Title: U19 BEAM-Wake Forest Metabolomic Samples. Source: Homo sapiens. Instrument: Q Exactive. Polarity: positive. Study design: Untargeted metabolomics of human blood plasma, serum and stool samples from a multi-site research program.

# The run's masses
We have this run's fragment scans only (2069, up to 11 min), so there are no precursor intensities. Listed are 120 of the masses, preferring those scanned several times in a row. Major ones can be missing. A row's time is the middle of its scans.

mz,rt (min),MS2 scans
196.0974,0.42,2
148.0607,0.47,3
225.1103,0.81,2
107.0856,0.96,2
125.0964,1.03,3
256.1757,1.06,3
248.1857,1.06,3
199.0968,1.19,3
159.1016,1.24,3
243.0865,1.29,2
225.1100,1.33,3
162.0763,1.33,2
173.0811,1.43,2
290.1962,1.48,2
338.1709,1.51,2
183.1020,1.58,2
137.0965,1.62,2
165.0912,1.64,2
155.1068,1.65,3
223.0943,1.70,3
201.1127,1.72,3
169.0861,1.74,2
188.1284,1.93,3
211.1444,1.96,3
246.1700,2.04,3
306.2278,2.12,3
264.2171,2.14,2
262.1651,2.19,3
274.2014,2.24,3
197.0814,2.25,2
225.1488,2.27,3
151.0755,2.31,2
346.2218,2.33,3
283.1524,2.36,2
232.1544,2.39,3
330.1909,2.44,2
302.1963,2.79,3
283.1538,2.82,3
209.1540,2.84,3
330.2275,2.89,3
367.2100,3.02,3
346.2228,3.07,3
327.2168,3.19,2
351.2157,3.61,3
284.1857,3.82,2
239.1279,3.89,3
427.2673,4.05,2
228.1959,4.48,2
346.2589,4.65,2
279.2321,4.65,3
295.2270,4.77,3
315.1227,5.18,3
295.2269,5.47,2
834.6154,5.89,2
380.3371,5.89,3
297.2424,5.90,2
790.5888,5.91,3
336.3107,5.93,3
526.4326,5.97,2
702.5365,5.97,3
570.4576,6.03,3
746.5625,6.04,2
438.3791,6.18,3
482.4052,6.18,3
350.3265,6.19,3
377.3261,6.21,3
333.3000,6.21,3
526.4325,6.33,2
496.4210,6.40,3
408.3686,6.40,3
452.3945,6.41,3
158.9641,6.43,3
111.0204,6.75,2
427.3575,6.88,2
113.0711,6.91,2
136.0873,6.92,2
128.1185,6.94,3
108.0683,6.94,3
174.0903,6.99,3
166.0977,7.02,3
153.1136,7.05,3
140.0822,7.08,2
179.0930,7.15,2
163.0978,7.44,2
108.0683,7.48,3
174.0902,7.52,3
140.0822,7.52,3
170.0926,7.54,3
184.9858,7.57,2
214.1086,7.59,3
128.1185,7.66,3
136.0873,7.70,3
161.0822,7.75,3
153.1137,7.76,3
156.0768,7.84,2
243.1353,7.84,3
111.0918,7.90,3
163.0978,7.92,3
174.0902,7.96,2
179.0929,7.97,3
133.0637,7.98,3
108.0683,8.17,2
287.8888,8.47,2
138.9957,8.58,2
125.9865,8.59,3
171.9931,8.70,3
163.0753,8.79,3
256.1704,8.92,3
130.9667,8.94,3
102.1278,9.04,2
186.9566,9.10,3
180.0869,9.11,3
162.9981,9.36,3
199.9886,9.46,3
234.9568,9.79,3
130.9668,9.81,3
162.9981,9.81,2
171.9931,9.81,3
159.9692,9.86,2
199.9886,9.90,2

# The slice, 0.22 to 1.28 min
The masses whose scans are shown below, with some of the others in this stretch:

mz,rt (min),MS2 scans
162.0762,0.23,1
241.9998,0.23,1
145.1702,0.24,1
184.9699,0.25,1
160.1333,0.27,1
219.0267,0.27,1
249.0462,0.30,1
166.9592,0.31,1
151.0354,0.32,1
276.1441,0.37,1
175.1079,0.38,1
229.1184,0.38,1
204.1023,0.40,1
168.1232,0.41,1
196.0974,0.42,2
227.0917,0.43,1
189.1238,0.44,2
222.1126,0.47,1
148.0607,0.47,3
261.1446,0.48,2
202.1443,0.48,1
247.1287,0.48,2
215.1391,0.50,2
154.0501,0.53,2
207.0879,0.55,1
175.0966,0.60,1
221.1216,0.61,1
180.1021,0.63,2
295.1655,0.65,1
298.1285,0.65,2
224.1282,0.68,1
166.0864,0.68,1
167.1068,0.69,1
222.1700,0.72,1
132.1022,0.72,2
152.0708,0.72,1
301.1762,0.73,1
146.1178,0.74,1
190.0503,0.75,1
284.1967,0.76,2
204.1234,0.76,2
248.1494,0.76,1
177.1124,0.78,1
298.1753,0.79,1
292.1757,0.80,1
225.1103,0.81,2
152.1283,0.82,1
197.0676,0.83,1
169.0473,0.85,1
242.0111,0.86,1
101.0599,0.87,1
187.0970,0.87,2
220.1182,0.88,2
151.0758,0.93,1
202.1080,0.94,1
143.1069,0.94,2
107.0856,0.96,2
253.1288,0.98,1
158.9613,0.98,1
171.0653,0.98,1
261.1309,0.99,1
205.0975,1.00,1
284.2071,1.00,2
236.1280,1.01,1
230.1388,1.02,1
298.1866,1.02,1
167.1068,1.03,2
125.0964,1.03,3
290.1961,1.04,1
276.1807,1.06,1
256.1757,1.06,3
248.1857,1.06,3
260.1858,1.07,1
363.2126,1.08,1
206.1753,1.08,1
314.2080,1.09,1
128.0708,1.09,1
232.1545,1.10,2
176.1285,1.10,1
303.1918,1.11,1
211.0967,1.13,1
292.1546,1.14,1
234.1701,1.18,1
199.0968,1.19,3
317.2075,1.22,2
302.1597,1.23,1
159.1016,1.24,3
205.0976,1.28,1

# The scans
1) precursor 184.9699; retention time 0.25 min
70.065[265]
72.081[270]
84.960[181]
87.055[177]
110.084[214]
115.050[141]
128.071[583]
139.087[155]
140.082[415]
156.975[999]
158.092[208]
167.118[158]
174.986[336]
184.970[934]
Losses from the precursor: CO to 156.975.

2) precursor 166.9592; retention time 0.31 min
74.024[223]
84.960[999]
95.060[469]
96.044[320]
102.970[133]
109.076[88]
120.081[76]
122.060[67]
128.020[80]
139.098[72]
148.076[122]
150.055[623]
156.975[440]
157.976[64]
Not annotated.

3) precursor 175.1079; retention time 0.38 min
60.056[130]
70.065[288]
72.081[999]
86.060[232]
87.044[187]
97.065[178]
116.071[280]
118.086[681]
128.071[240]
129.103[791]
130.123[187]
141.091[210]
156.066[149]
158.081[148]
Losses from the precursor: NH3 to 158.081, CH2O2 to 129.103. Assigned ions: 129.103 C6H13N2O+, 118.086 C5H12NO2+, 72.081 C4H10N+, 70.065 C4H8N+. Likely Gly-Val, CC(C)C(NC(=O)CN)C(=O)O or a close isomer (C7H14N2O3, [M+H]+). (p = 0.84)

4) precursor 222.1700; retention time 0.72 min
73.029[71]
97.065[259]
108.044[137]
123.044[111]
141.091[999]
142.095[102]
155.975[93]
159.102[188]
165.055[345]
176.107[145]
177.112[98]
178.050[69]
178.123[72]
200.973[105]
Assigned ions: 159.102 C8H15O3+, 141.091 C8H13O2+, 97.065 C6H9O+. C10H24NO4+; most likely C10H20O4 as [M+NH4]+. No structure assigned. (p = 0.95)

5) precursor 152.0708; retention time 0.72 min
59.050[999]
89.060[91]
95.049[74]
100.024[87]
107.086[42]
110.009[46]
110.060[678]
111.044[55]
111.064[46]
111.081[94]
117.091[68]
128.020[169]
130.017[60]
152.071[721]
Fragments: 110.060 C6H8NO+, 95.049 C6H7O+, 59.050 C3H7O+. C8H10NO2+; most likely C8H9NO2 as [M+H]+. No structure assigned. (p = 0.95).
Chance of each structure for C8H9NO2 [M+H]+:
48% Acetaminophen, CC(=O)Nc1ccc(O)cc1
52% not listed

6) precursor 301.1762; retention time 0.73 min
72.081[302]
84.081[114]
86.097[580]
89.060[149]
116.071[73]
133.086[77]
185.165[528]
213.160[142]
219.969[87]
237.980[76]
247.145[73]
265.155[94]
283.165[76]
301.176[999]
Fragments: 185.165 C10H21N2O+, 86.097 C5H12N+, 72.081 C4H10N+. Ion formula C14H25N2O5+; adduct and structure open. (p = 0.98)

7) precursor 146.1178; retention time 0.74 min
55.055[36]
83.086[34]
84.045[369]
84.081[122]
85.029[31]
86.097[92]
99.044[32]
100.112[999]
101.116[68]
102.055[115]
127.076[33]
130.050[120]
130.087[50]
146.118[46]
Fragment formulas: 100.112 C6H14N+, 84.081 C5H10N+, 84.045 C4H6NO+. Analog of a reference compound (CC(O)CNC(C)C(=O)O); mass difference -1.9793, +CH2 -O. Likely C7H15NO2, observed as [M+H]+. Treat the relationship as a lead only.

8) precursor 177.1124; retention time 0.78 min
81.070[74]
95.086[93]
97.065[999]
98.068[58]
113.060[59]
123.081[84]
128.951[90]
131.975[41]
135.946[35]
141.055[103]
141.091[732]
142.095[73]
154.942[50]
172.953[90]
Fragments: 141.091 C8H13O2+, 123.081 C8H11O+, 97.065 C6H9O+, 95.086 C7H11+. C8H17O4+; most likely C8H16O4 as [M+H]+. No structure assigned. (p = 0.94).
Chance of each structure for C8H16O4 [M+H]+:
18% CC(O)C1(O)CCC(O)OC1C (in silico)
4% 2,3-Dihydropyrenophorolic acid, CC(O)CCC(O)CCC(=O)O
78% not listed

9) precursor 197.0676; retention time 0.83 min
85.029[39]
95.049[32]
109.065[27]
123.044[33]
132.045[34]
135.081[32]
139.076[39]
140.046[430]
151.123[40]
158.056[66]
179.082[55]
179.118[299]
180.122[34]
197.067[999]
Fragment formulas: 158.056 C5H8N3O3+, 140.046 C5H6N3O2+, 85.029 C4H5O2+. C7H9N4O3+; most likely C7H8N4O3 as [M+H]+. No structure assigned. (p = 0.95).
Chance of each structure for C7H8N4O3 [M+H]+:
21% 1,7-dimethyluric acid, Cn1c(=O)[nH]c2[nH]c(=O)n(C)c2c1=O
4% 1,9-dimethyluric acid, Cn1c(=O)[nH]c2c([nH]c(=O)n2C)c1=O
4% 1,3-dimethyluric acid, Cn1c(=O)c2[nH]c(=O)[nH]c2n(C)c1=O
71% not listed

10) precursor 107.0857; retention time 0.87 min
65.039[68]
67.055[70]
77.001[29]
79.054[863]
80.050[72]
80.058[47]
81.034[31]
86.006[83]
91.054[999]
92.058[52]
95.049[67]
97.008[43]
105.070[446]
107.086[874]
Assigned product ions: 91.054 C7H7+, 79.054 C6H7+, 67.055 C5H7+, 65.039 C5H5+. Ion formula C8H11+; adduct and structure open. (p = 1.00).
Chance of each structure for C8H12O [M+H-H2O]+:
7% 2,5-dimethylcyclohexa-2,4-dien-1-ol, CC1=CC=C(C)C(O)C1
6% 1,5-dimethylcyclohexa-2,4-dien-1-ol, CC1=CC=CC(C)(O)C1
5% 1,4-dimethylcyclohexa-2,4-dien-1-ol, CC1=CCC(C)(O)C=C1
82% not listed

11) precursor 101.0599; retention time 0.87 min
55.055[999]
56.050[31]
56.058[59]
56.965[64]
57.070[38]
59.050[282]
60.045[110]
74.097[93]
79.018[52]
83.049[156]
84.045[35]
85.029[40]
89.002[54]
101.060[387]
Assigned product ions: 83.049 C5H7O+, 59.050 C3H7O+, 55.055 C4H7+. Ion formula C5H9O2+; adduct and structure open. May be an in-source fragment. (p = 1.00)

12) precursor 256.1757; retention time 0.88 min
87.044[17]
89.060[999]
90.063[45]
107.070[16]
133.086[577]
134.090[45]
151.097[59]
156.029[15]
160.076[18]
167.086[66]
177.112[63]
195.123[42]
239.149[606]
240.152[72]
Fragments: 239.149 C10H23O6+, 177.112 C8H17O4+, 133.086 C6H13O3+, 89.060 C4H9O2+. [M+NH4]+ of C10H22O6: pentaethylene glycol, OCCOCCOCCOCCOCCO. (p = 0.91).
Chance of each structure for C10H22O6 [M+NH4]+:
91% pentaethylene glycol, OCCOCCOCCOCCOCCO
9% not listed

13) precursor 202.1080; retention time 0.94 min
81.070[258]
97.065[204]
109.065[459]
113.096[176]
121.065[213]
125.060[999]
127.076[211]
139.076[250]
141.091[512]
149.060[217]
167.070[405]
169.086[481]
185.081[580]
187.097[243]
Assigned product ions: 185.081 C9H13O4+, 141.091 C8H13O2+, 125.060 C7H9O2+. Ion formula C9H16NO4+; adduct and structure open. (p = 0.98)

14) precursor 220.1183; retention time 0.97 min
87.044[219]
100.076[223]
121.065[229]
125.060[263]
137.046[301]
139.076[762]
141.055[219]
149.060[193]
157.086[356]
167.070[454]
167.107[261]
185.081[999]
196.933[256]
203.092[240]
Fragment formulas: 203.092 C9H15O5+, 185.081 C9H13O4+, 167.070 C9H11O3+, 157.086 C8H13O3+, 139.076 C8H11O2+, 125.060 C7H9O2+. Ion formula C9H18NO5+; adduct and structure open. (p = 1.00)

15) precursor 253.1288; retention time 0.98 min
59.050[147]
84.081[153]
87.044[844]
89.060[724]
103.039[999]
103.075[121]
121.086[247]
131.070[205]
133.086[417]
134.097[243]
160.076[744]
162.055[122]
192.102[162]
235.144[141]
Losses from the precursor: C5H8O4 to 121.086. By mass alone: 133.086 C6H13O3+, 121.086 C5H13O3+, 103.039 C4H7O3+, 89.060 C4H9O2+, 87.044 C4H7O2+. Candidate ion formulas, none certain: C11H17N4O3+ 0.13.

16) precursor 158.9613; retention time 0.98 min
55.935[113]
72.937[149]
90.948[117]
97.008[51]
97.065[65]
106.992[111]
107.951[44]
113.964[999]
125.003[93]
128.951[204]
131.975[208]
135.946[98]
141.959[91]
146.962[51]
Reads as salt cluster ion. (p = 0.80)

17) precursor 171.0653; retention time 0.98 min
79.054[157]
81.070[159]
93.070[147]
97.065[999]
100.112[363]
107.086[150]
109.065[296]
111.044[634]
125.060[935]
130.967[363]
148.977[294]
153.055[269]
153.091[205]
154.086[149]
Peaks explained: 153.055 C8H9O3+, 125.060 C7H9O2+, 111.044 C6H7O2+, 109.065 C7H9O+, 97.065 C6H9O+, 81.070 C6H9+. C8H11O4+; most likely C8H10O4 as [M+H]+. No structure assigned. (p = 0.92)

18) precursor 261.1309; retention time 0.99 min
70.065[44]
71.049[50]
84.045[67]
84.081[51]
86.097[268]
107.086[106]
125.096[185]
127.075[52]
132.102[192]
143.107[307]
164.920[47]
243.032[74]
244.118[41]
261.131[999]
Comes out with scan 12, and together they fit one molecule, C10H22O6, as [M+NH4]+ there and [M+Na]+ here. From this scan alone: By mass alone: 132.102 C6H14NO2+, 125.096 C8H13O+, 107.086 C8H11+, 86.097 C5H12N+, 84.045 C4H6NO+.

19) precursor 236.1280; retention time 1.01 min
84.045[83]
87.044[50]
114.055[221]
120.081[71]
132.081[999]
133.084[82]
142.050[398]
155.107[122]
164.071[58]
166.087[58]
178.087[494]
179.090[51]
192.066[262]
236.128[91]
Fragments: 178.087 C10H12NO2+, 132.081 C9H10N+. Tentatively 2-(3-oxobutylamino)-3-phenylpropanoic acid, CC(=O)CCNC(Cc1ccccc1)C(=O)O (C13H17NO3, [M+H]+). (p = 0.55). Class: Carboxylic acids and derivatives.
Chance of each structure for C13H17NO3 [M+H]+:
55% 2-(3-oxobutylamino)-3-phenylpropanoic acid, CC(=O)CCNC(Cc1ccccc1)C(=O)O
45% not listed

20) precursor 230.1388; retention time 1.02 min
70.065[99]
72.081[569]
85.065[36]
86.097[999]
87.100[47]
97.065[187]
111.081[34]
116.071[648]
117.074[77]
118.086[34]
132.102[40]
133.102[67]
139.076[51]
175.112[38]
Fragment formulas: 116.071 C5H10NO2+, 86.097 C5H12N+. Ion formula C11H20NO4+; adduct and structure open. (p = 1.00)

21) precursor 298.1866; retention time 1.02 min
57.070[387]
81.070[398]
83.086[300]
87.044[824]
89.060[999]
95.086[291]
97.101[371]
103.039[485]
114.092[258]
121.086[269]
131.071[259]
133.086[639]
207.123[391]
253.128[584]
Losses from the precursor: C2H7N to 253.128, C3H9NO2 to 207.123. Ion formula C12H28NO7+; adduct and structure open. A better scan would help confirm this. (p = 0.92)

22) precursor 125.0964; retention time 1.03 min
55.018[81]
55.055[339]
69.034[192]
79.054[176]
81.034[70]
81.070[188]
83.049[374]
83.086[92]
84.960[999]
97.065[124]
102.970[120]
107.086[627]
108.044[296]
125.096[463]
Losses from the precursor: H2O to 107.086, C3H6 to 83.049, C2H6O to 79.054, C4H8 to 69.034. Peaks explained: 107.086 C8H11+, 83.049 C5H7O+, 55.055 C4H7+. C8H13O+; most likely C8H12O as [M+H]+. No structure assigned. (p = 0.76).
Chance of each structure for C8H12O [M+H]+:
4% 3,5-Dimethyl-2-cyclohexen-1-one, CC1=CC(=O)CC(C)C1
4% 3,4-dimethylcyclohex-2-en-1-one, CC1=CC(=O)CCC1C
4% 2,5-dimethylcyclohex-2-en-1-one, CC1=CCC(C)CC1=O
88% not listed

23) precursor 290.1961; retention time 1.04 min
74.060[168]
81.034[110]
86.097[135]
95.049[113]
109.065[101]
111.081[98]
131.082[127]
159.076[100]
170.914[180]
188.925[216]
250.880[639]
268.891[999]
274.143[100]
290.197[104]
Ion formula probably C14H28NO5+. A better scan would help confirm this. Some main peaks are unassigned, so the spectrum may be mixed.

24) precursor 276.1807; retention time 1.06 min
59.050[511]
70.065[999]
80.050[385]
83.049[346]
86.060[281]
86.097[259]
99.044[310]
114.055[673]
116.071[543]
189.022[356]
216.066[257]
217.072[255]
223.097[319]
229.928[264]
Fragment formulas: 116.071 C5H10NO2+, 114.055 C5H8NO2+, 70.065 C4H8N+. C13H26NO5+; most likely C13H25NO5 as [M+H]+. No structure assigned. (p = 0.82)

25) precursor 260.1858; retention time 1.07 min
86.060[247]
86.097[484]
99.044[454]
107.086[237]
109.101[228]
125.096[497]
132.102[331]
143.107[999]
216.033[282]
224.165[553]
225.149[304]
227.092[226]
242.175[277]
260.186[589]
Fragments: 224.165 C13H22NO2+, 143.107 C8H15O2+, 132.102 C6H14NO2+, 125.096 C8H13O+, 99.044 C5H7O2+, 86.097 C5H12N+. Ion formula C13H26NO4+; adduct and structure open. (p = 0.96)

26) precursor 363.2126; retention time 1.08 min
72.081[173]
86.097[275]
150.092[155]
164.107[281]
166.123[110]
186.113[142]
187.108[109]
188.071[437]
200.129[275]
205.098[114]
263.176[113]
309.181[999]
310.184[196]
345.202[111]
Losses from the precursor: H2O to 345.202, 3 H2O to 309.181. Assigned product ions: 309.181 C16H25N2O4+, 200.129 C10H18NO3+, 188.071 C11H10NO2+, 164.107 C10H14NO+, 86.097 C5H12N+, 72.081 C4H10N+. C16H31N2O7+; most likely C16H30N2O7 as [M+H]+. No structure assigned. (p = 0.81)

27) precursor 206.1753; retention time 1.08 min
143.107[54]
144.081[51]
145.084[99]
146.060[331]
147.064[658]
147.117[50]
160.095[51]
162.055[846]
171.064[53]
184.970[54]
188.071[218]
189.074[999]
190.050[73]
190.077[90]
Ion formula C10H24NO3+; adduct and structure open. A better scan would help confirm this. Some main peaks are unassigned, so the spectrum may be mixed.

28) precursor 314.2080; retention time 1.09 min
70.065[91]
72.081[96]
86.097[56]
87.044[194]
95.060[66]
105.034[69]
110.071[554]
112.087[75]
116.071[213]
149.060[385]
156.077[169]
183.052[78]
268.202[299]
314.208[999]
Assigned product ions: 268.202 C14H26N3O2+, 156.077 C6H10N3O2+, 149.060 C9H9O2+, 116.071 C5H10NO2+, 110.071 C5H8N3+, 87.044 C4H7O2+. C15H28N3O4+; most likely C15H27N3O4 as [M+H]+. No structure assigned. (p = 0.70) Class: Carboxylic acids and derivatives.

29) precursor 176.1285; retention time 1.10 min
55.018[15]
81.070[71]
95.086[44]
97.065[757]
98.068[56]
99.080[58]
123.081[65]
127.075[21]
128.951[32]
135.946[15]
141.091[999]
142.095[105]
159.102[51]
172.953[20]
Fragments: 141.091 C8H13O2+, 123.081 C8H11O+, 97.065 C6H9O+, 81.070 C6H9+. C8H18NO3+; most likely C8H14O3 as [M+NH4]+. No structure assigned. (p = 0.96).
Chance of each structure for C8H14O3 [M+NH4]+:
5% 5-ethyl-5-[(1R)-1-hydroxyethyl]oxolan-2-one, CCC1(C(C)O)CCC(=O)O1
5% 4-ethyl-5-oxohexanoic acid, CCC(CCC(=O)O)C(C)=O
4% 6-(1-hydroxyethyl)-5-methyloxan-2-one, CC(O)C1OC(=O)CCC1C
86% not listed

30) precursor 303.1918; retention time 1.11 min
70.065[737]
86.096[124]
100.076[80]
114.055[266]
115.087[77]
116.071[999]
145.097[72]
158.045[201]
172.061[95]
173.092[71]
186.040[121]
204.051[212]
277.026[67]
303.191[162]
Assigned ions: 116.071 C5H10NO2+, 70.065 C4H8N+. Ion formula probably C14H27N2O5+. (p = 0.81). Class: Carboxylic acids and derivatives.
Chance of each structure for C14H26N2O5 [M+H]+:
19% 9-[[(1S)-4-amino-1-carboxybutyl]amino]-9-oxononanoic acid, NCCCC(NC(=O)CCCCCCCC(=O)O)C(=O)O
81% not listed

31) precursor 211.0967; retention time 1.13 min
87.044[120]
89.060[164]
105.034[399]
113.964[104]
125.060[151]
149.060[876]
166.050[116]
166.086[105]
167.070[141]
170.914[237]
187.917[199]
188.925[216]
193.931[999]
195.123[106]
Fragment formulas: 149.060 C9H9O2+, 105.034 C7H5O+. Ion formula C11H15O4+; adduct and structure open.

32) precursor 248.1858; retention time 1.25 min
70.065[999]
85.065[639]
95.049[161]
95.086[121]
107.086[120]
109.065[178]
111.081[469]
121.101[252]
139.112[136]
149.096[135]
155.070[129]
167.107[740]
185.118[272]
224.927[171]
Peaks explained: 167.107 C10H15O2+, 111.081 C7H11O+, 85.065 C5H9O+. Ion formula C12H26NO4+; adduct and structure open. (p = 0.93)

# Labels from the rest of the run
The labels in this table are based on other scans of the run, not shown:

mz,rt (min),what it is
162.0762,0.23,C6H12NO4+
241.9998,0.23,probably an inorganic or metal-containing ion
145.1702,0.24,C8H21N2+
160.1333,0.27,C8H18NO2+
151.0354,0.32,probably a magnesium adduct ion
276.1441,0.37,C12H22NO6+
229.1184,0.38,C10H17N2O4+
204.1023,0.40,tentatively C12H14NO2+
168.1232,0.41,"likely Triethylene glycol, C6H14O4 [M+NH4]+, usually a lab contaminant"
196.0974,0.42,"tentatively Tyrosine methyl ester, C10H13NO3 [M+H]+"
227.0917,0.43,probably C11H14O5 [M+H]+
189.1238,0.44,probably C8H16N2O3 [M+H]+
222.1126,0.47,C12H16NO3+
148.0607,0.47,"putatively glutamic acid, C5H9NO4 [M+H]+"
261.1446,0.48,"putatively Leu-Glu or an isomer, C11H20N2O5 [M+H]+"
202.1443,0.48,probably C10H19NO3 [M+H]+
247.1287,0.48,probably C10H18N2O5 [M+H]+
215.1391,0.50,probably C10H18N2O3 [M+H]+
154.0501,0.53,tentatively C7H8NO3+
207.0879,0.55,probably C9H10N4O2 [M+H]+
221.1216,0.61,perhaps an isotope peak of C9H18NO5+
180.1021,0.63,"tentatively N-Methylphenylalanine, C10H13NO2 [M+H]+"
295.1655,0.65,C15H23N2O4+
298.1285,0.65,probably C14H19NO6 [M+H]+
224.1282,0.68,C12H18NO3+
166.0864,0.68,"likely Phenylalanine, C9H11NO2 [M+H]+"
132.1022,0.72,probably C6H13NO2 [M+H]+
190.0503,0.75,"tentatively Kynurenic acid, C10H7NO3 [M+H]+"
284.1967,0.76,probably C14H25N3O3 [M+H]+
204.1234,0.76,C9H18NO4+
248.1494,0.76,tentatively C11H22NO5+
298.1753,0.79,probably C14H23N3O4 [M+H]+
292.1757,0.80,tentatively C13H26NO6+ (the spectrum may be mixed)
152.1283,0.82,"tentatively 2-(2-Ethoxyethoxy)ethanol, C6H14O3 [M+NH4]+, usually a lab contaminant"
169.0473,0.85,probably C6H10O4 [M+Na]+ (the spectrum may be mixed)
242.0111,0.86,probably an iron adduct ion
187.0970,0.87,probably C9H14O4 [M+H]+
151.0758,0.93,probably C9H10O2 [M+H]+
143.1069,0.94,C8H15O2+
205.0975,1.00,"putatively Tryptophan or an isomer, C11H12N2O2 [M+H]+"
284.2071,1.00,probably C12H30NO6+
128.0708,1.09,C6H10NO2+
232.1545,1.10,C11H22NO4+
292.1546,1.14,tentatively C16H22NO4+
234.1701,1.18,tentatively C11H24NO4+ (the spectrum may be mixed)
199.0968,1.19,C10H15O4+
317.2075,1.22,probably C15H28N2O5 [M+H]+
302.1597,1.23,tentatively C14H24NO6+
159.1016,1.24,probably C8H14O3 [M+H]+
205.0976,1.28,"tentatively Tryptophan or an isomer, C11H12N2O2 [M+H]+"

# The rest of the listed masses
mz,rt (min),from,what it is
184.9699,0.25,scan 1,unknown
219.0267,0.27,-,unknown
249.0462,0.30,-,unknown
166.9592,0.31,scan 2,unknown
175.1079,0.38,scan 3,"likely Gly-Val or an isomer, C7H14N2O3 [M+H]+"
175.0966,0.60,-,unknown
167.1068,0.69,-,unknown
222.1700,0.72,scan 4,probably C10H20O4 [M+NH4]+
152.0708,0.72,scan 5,probably C8H9NO2 [M+H]+
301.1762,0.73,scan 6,C14H25N2O5+
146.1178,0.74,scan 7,probably C7H15NO2 [M+H]+
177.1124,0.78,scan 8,probably C8H16O4 [M+H]+
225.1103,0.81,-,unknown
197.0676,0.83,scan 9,probably C7H8N4O3 [M+H]+
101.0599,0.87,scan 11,C5H9O2+
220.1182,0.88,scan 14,C9H18NO5+
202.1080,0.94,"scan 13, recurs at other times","C9H16NO4+ (perhaps background, or a peak's tail)"
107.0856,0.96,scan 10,C8H11+
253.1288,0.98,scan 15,unknown
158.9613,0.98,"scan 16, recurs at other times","probably a salt cluster ion (perhaps background, or a peak's tail)"
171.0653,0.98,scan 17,probably C8H10O4 [M+H]+
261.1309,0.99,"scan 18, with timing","probably [M+Na]+ of the molecule that gives 256.1757 (pentaethylene glycol), usually a lab contaminant"
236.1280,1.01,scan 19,"tentatively 2-(3-oxobutylamino)-3-phenylpropanoic acid, C13H17NO3 [M+H]+"
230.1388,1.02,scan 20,C11H20NO4+
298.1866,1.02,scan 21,probably C12H28NO7+
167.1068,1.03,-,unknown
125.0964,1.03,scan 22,probably C8H12O [M+H]+
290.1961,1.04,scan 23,tentatively C14H28NO5+ (the spectrum may be mixed)
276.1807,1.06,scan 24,probably C13H25NO5 [M+H]+
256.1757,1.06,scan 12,"pentaethylene glycol, C10H22O6 [M+NH4]+, usually a lab contaminant"
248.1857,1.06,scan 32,C12H26NO4+
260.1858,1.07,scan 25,C13H26NO4+
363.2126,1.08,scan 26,probably C16H30N2O7 [M+H]+
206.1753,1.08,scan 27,probably C10H24NO3+ (the spectrum may be mixed)
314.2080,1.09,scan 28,probably C15H27N3O4 [M+H]+
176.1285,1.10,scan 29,probably C8H14O3 [M+NH4]+
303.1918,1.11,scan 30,tentatively C14H27N2O5+
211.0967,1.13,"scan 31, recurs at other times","probably C11H15O4+ (perhaps background, or a peak's tail)"

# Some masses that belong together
- At 1.06 min, 2 masses probably come from one molecule, pentaethylene glycol (C10H22O6), usually a lab contaminant: 256.1757 [M+NH4]+ and 261.1309 [M+Na]+.